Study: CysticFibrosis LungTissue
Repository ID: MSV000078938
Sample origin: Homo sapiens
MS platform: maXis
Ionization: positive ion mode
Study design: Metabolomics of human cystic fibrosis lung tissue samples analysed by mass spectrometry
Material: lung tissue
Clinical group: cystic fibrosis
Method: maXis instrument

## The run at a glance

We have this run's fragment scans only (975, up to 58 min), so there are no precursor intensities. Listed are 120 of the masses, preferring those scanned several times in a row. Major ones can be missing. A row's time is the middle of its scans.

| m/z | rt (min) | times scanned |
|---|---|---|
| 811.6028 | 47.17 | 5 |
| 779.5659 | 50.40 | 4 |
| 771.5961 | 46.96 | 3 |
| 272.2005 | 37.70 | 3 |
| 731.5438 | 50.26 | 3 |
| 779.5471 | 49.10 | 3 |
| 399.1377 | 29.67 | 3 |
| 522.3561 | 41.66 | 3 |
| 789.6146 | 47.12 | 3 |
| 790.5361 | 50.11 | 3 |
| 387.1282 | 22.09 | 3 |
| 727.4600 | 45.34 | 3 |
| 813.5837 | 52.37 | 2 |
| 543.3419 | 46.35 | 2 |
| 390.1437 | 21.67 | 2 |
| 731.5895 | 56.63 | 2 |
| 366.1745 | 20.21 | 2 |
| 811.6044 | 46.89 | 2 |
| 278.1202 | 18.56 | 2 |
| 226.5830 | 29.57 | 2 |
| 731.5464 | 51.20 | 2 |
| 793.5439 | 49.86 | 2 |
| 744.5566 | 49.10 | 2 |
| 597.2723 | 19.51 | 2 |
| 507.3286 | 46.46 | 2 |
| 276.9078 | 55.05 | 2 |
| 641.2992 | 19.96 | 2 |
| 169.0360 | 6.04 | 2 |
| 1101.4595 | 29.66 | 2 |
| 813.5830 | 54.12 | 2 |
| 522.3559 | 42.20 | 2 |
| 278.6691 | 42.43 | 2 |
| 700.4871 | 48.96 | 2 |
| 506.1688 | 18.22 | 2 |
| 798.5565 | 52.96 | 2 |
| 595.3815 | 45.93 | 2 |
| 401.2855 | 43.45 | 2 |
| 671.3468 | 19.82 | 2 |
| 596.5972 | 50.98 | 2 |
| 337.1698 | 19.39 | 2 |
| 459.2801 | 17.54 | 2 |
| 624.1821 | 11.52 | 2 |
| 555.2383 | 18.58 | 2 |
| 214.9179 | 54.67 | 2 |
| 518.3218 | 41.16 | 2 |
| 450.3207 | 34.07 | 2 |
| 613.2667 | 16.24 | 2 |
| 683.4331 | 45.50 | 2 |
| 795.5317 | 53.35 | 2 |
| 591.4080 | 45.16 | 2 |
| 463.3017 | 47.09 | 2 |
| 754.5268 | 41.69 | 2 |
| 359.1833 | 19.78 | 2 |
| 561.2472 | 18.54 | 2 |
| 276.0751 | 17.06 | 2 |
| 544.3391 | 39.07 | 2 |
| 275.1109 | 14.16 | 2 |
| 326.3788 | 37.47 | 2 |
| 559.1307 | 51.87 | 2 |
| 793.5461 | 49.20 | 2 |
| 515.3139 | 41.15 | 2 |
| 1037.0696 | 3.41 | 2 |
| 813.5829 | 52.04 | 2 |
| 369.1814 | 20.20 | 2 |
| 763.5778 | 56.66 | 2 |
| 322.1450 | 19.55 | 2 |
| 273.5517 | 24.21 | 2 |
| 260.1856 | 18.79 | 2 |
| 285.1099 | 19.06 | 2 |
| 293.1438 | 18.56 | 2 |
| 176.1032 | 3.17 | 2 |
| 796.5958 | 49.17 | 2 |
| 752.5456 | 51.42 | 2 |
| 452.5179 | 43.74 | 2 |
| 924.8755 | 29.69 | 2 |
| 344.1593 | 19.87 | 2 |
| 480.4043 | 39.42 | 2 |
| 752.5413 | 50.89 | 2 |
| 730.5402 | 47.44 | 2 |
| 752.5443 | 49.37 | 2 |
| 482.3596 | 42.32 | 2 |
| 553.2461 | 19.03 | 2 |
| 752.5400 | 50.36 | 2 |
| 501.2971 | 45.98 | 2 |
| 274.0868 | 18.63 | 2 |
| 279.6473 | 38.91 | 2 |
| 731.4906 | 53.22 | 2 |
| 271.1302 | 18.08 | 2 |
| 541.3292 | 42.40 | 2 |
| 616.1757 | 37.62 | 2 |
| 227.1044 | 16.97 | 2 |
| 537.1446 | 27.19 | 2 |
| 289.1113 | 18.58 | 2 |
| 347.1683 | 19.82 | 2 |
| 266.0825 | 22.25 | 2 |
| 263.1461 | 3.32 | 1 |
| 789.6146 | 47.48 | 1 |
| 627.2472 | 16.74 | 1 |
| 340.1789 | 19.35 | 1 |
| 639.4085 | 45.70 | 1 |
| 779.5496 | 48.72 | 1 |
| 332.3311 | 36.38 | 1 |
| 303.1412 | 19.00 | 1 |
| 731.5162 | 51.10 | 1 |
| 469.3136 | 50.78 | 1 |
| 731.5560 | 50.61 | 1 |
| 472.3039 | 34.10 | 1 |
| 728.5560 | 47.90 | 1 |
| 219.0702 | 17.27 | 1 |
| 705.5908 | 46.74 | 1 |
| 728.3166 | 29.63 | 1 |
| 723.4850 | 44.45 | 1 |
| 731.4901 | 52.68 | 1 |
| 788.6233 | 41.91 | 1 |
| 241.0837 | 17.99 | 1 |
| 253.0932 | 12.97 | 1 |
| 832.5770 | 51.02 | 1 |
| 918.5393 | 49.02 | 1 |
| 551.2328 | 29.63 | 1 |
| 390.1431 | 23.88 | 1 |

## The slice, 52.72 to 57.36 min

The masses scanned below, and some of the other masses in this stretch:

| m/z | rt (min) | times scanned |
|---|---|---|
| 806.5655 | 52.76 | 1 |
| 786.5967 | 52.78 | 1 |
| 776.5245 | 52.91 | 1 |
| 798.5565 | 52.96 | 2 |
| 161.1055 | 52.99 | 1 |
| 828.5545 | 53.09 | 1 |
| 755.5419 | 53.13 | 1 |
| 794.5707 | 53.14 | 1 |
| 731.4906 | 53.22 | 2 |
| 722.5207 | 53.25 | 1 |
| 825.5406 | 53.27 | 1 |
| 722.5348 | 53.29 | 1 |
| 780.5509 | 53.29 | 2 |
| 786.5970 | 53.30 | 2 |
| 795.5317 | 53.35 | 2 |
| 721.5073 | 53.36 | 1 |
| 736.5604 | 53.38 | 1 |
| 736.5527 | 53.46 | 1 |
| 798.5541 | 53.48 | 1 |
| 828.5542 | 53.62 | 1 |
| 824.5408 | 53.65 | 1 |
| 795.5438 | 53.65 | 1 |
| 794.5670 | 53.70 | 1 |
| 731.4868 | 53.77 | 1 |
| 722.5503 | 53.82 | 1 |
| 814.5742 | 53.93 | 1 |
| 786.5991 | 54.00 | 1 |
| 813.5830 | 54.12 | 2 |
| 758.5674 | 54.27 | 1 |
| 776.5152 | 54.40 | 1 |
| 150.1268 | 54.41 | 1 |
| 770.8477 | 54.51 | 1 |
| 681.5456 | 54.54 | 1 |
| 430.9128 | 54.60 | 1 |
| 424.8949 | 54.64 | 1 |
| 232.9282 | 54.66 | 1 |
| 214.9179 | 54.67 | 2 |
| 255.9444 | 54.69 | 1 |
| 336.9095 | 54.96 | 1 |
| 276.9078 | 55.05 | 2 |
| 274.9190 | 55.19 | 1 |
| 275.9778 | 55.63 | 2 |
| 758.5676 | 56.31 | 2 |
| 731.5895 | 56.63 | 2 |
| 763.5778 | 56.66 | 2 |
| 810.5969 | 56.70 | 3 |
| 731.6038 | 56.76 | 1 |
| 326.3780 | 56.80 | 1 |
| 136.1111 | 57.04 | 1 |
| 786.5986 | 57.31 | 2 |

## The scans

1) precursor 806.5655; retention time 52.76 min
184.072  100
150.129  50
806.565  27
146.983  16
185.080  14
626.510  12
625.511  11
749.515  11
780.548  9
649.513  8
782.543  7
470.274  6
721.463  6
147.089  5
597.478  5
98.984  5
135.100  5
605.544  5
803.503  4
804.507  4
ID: C46H81NO8P+; most likely C46H80NO8P as [M+H]+. No structure assigned.
Peak assignments: 806.565 C46H81NO8P+ precursor; 780.548 C44H79NO8P+ (loss of C2H2); 749.515 C43H74O8P+ (loss of C3H7N); 185.080 C9H13O4+; 150.129 C10H16N+; 146.983 C4H4O4P+; 135.100 C6H15O3+; 98.984 H4O4P+

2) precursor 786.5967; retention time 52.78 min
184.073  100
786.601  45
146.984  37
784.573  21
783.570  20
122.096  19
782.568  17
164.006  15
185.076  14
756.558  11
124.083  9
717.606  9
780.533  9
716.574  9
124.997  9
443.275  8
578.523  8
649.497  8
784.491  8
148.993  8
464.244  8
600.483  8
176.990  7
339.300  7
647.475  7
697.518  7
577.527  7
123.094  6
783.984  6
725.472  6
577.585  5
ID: Tentative composition C44H85NO8P+.
Peak assignments: 786.601 C44H85NO8P+ precursor; 756.558 C42H79NO8P+ (loss of C2H6); 697.518 C40H74O7P+ (loss of C4H11NO); 578.523 C33H73NO4P+; 577.527 C34H74O4P+; 464.244 C21H39NO8P+; 443.275 C20H44O8P+; 146.984 C4H4O4P+; 122.096 C8H12N+

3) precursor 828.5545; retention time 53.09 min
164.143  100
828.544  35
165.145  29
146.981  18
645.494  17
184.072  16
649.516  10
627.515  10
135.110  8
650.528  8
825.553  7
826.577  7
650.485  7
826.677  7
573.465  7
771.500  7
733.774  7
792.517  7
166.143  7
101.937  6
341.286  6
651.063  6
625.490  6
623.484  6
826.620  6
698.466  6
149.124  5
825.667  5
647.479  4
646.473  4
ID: Tentatively the lipid PC 40:8;O (C48H80NO9P, [M+H-H2O]+).
Peak assignments: 771.500 C45H72O8P+ (loss of C3H7N); 341.286 C24H37O+; 164.143 C11H18N+

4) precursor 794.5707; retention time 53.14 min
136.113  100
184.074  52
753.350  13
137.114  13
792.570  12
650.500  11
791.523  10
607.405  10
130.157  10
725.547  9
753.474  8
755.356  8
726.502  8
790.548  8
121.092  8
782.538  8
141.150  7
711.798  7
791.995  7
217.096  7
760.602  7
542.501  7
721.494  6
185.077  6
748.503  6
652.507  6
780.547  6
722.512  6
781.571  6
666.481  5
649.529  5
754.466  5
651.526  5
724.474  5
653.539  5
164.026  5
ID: Tentative composition C45H81NO8P+.
Peak assignments: 780.547 C44H79NO8P+ (loss of CH2); 726.502 C40H73NO8P+ (loss of C5H8); 725.547 C42H78O7P+ (loss of C3H3NO); 722.512 C41H73NO7P+ (loss of C4H8O); 666.481 C38H69NO6P+; 652.507 C38H71NO5P+; 136.113 C9H14N+

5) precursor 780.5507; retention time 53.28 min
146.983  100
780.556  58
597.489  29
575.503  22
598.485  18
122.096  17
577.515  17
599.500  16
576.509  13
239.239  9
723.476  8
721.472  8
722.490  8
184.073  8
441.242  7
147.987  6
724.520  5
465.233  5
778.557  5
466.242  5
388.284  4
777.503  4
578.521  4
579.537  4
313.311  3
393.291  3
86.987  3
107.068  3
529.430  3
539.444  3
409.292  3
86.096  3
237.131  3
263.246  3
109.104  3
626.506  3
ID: C42H80NNaO8P+; most likely C42H80NO8P as [M+Na]+. No structure assigned.
Peak assignments: 780.556 C42H80NNaO8P+ precursor; 721.472 C39H71NaO8P+ (loss of C3H9N); 239.239 C16H31O+

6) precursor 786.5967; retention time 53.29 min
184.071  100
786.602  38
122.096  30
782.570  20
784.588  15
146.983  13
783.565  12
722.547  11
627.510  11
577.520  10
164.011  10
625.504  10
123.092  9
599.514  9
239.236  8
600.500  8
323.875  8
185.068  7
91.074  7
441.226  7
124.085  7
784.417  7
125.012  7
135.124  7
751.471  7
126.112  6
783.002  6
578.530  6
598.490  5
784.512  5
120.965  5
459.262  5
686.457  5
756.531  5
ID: Tentative composition C44H85NO8P+.
Peak assignments: 786.602 C44H85NO8P+ precursor; 722.547 C42H77NO6P+; 627.510 C37H72O5P+; 599.514 C36H72O4P+; 598.490 C35H69NO4P+; 578.530 C33H73NO4P+; 577.520 C37H69O4+; 239.236 C16H31O+; 164.011 C4H7NO4P+; 146.983 C4H4O4P+; 122.096 C8H12N+; 91.074 C4H11O2+

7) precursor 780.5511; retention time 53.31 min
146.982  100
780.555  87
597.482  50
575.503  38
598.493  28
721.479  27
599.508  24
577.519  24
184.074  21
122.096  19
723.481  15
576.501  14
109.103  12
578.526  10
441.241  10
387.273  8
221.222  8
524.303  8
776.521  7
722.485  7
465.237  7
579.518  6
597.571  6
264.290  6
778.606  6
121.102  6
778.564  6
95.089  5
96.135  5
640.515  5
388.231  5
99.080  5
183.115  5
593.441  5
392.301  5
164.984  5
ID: Tentatively the lipid PC 34:2 (C42H80NO8P, [M+Na]+).
Peak assignments: 780.555 C42H80NNaO8P+ precursor; 721.479 C39H71NaO8P+ (loss of C3H9N); 465.237 C23H39NaO6P+; 146.982 C2H5NaO4P+; 122.096 C8H12N+; 121.102 C9H13+; 109.103 C8H13+; 99.080 C6H11O+

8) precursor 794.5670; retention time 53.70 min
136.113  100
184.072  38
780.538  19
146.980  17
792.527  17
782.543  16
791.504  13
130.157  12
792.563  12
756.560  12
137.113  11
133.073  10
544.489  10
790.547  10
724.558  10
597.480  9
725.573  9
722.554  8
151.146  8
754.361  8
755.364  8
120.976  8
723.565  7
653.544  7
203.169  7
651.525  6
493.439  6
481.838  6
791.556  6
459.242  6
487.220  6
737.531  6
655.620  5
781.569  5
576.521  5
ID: Tentative composition C45H81NO8P+.
Peak assignments: 756.560 C42H79NO8P+ (loss of C3H2); 723.565 C43H80O6P+ (loss of C2HNO2); 151.146 C11H19+; 136.113 C9H14N+

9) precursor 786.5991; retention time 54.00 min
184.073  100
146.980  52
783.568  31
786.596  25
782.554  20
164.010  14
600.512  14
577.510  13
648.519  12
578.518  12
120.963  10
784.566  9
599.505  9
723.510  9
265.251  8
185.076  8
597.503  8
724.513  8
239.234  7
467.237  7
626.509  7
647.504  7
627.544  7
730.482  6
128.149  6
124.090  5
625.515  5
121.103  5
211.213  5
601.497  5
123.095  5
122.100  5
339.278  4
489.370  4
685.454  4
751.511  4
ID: Tentative composition C44H85NO8P+.
Peak assignments: 786.596 C44H85NO8P+ precursor; 647.504 C36H72O7P+; 626.509 C33H73NO7P+; 600.512 C35H71NO4P+; 578.518 C36H68NO4+; 489.370 C27H54O5P+; 265.251 C18H33O+; 239.234 C16H31O+; 164.010 C4H7NO4P+

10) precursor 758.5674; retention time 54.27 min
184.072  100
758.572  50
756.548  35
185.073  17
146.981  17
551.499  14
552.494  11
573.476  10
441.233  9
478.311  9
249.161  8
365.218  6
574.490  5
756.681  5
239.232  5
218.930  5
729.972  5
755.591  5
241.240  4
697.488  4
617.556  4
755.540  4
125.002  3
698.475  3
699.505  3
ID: C42H81NO8P+; most likely C42H80NO8P as [M+H]+. No structure assigned.
Peak assignments: 758.572 C42H81NO8P+ precursor; 249.161 C12H26O3P+

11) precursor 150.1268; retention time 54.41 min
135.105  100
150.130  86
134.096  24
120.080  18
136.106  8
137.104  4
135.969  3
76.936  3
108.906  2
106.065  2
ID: The ion is C10H16N+. Likely class: Pyridines and derivatives.
Peak assignments: 150.130 C10H16N+ precursor; 134.096 C9H12N+ (loss of CH4); 120.080 C8H10N+ (loss of C2H6)

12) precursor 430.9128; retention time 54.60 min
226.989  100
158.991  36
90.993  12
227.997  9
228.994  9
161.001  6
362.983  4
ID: Reads as salt cluster ion. This scan alone may not settle the call.

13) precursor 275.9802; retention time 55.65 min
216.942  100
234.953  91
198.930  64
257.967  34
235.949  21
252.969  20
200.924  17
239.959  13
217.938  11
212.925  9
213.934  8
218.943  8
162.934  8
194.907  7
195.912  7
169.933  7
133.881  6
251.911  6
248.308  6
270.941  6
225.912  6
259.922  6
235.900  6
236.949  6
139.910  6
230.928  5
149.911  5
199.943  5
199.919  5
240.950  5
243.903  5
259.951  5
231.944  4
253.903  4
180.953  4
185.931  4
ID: Reads as inorganic or metal-containing ion.

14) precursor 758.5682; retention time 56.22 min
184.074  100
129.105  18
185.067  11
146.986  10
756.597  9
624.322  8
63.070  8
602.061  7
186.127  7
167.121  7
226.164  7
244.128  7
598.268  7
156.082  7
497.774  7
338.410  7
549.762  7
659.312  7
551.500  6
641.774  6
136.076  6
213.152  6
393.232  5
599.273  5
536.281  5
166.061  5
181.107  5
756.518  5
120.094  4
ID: C42H81NO8P+; most likely C42H80NO8P as [M+H]+. No structure assigned. Likely class: Glycerophospholipids.
Peak assignments: 244.128 C8H23NO5P+; 186.127 C13H16N+; 181.107 C7H17O5+; 166.061 C5H13NO3P+; 156.082 C11H10N+; 146.986 C4H4O4P+; 136.076 C8H10NO+

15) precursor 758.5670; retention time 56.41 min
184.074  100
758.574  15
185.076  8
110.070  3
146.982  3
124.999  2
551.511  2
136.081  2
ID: C42H81NO8P+; most likely C42H80NO8P as [M+H]+. No structure assigned. This scan alone may not settle the call.

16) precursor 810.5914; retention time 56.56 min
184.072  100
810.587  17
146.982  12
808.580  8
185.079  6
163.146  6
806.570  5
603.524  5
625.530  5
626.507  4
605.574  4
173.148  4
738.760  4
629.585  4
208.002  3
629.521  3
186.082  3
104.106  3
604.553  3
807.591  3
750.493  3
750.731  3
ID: C46H85NO8P+; most likely C46H84NO8P as [M+H]+. No structure assigned. This scan alone may not settle the call.
Peak assignments: 185.079 C9H13O4+; 163.146 C12H19+

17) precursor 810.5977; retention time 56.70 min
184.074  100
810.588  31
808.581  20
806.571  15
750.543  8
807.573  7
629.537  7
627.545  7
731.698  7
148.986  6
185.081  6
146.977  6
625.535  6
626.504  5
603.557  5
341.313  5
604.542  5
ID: C46H85NO8P+; most likely C46H84NO8P as [M+H]+. No structure assigned.
Peak assignments: 750.543 C43H77NO7P+ (loss of C3H8O); 604.542 C35H75NO4P+; 185.081 C9H13O4+

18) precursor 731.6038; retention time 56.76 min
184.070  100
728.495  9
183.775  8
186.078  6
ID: The ion is C41H84N2O6P+.

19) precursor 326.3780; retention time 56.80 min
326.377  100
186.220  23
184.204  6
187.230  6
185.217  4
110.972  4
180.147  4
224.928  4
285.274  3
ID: Tentatively Didecyl-dimethylammonium, CCCCCCCCCC[N+](C)(C)CCCCCCCCCC or a related isomer (C22H48N, [M]+).

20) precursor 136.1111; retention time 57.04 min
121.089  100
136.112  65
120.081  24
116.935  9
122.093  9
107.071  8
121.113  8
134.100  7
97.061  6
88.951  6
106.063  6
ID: The ion is C9H14N+.
Peak assignments: 136.112 C9H14N+ precursor; 120.081 C8H10N+ (loss of CH4)

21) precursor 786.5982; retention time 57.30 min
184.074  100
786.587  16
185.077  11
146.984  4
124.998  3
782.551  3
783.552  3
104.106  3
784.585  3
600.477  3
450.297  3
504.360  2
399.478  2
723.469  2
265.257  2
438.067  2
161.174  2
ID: The ion is C44H85NO8P+. Likely class: Glycerophospholipids.

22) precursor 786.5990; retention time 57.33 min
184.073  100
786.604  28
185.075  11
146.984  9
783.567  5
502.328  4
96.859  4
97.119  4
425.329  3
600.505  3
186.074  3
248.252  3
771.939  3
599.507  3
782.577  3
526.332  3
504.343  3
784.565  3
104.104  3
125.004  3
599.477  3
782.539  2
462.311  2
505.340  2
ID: The ion is C44H85NO8P+.
Peak assignments: 786.604 C44H85NO8P+ precursor; 502.328 C26H49NO6P+; 146.984 C4H4O4P+

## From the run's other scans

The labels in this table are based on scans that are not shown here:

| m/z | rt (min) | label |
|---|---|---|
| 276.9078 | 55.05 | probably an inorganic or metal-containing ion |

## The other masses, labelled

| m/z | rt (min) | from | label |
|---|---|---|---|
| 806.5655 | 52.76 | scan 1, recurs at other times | probably C46H80NO8P [M+H]+ (perhaps background, or a peak's tail) |
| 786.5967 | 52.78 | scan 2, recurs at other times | tentatively C44H85NO8P+ (perhaps background, or a peak's tail) |
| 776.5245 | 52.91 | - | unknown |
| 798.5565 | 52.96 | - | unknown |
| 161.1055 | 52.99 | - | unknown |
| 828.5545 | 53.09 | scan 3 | tentatively PC 40:8;O, C48H80NO9P [M+H-H2O]+ |
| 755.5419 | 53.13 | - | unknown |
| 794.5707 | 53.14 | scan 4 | tentatively C45H81NO8P+ |
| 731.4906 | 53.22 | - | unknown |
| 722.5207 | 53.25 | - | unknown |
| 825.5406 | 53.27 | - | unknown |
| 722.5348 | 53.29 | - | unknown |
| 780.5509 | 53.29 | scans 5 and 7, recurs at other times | tentatively PC 34:2, C42H80NO8P [M+Na]+ (perhaps background, or a peak's tail) |
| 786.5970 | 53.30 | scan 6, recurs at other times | tentatively C44H85NO8P+ (perhaps background, or a peak's tail) |
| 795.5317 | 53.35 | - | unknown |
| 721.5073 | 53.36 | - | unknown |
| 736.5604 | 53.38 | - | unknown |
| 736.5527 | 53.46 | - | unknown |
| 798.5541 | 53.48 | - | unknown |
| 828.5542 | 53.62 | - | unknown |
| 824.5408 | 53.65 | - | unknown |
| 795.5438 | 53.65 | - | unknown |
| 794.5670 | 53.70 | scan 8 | tentatively C45H81NO8P+ |
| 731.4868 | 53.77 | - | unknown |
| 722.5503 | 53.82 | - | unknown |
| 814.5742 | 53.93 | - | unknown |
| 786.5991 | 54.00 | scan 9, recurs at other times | tentatively C44H85NO8P+ (perhaps background, or a peak's tail) |
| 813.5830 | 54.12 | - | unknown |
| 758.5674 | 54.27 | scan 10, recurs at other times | probably C42H80NO8P [M+H]+ (perhaps background, or a peak's tail) |
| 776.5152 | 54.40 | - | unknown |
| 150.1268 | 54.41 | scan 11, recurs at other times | C10H16N+ (perhaps background, or a peak's tail) |
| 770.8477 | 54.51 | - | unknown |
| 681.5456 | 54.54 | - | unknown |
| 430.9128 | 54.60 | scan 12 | probably a salt cluster ion |
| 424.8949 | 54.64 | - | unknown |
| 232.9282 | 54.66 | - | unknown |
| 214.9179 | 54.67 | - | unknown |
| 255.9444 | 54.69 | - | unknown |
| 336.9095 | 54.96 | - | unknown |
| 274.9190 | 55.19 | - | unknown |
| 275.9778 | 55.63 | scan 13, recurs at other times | probably an inorganic or metal-containing ion (perhaps background, or a peak's tail) |
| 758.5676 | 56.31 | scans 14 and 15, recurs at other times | probably C42H80NO8P [M+H]+ (perhaps background, or a peak's tail) |
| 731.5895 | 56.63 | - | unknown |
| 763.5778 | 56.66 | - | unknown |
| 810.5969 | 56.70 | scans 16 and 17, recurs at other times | probably C46H84NO8P [M+H]+ (perhaps background, or a peak's tail) |
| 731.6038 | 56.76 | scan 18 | probably C41H84N2O6P+ |
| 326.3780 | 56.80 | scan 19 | tentatively Didecyl-dimethylammonium or an isomer, C22H48N [M]+, usually a lab contaminant |
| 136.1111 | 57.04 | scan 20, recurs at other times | C9H14N+ (perhaps background, or a peak's tail) |
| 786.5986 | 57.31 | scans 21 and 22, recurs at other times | C44H85NO8P+ (perhaps background, or a peak's tail) |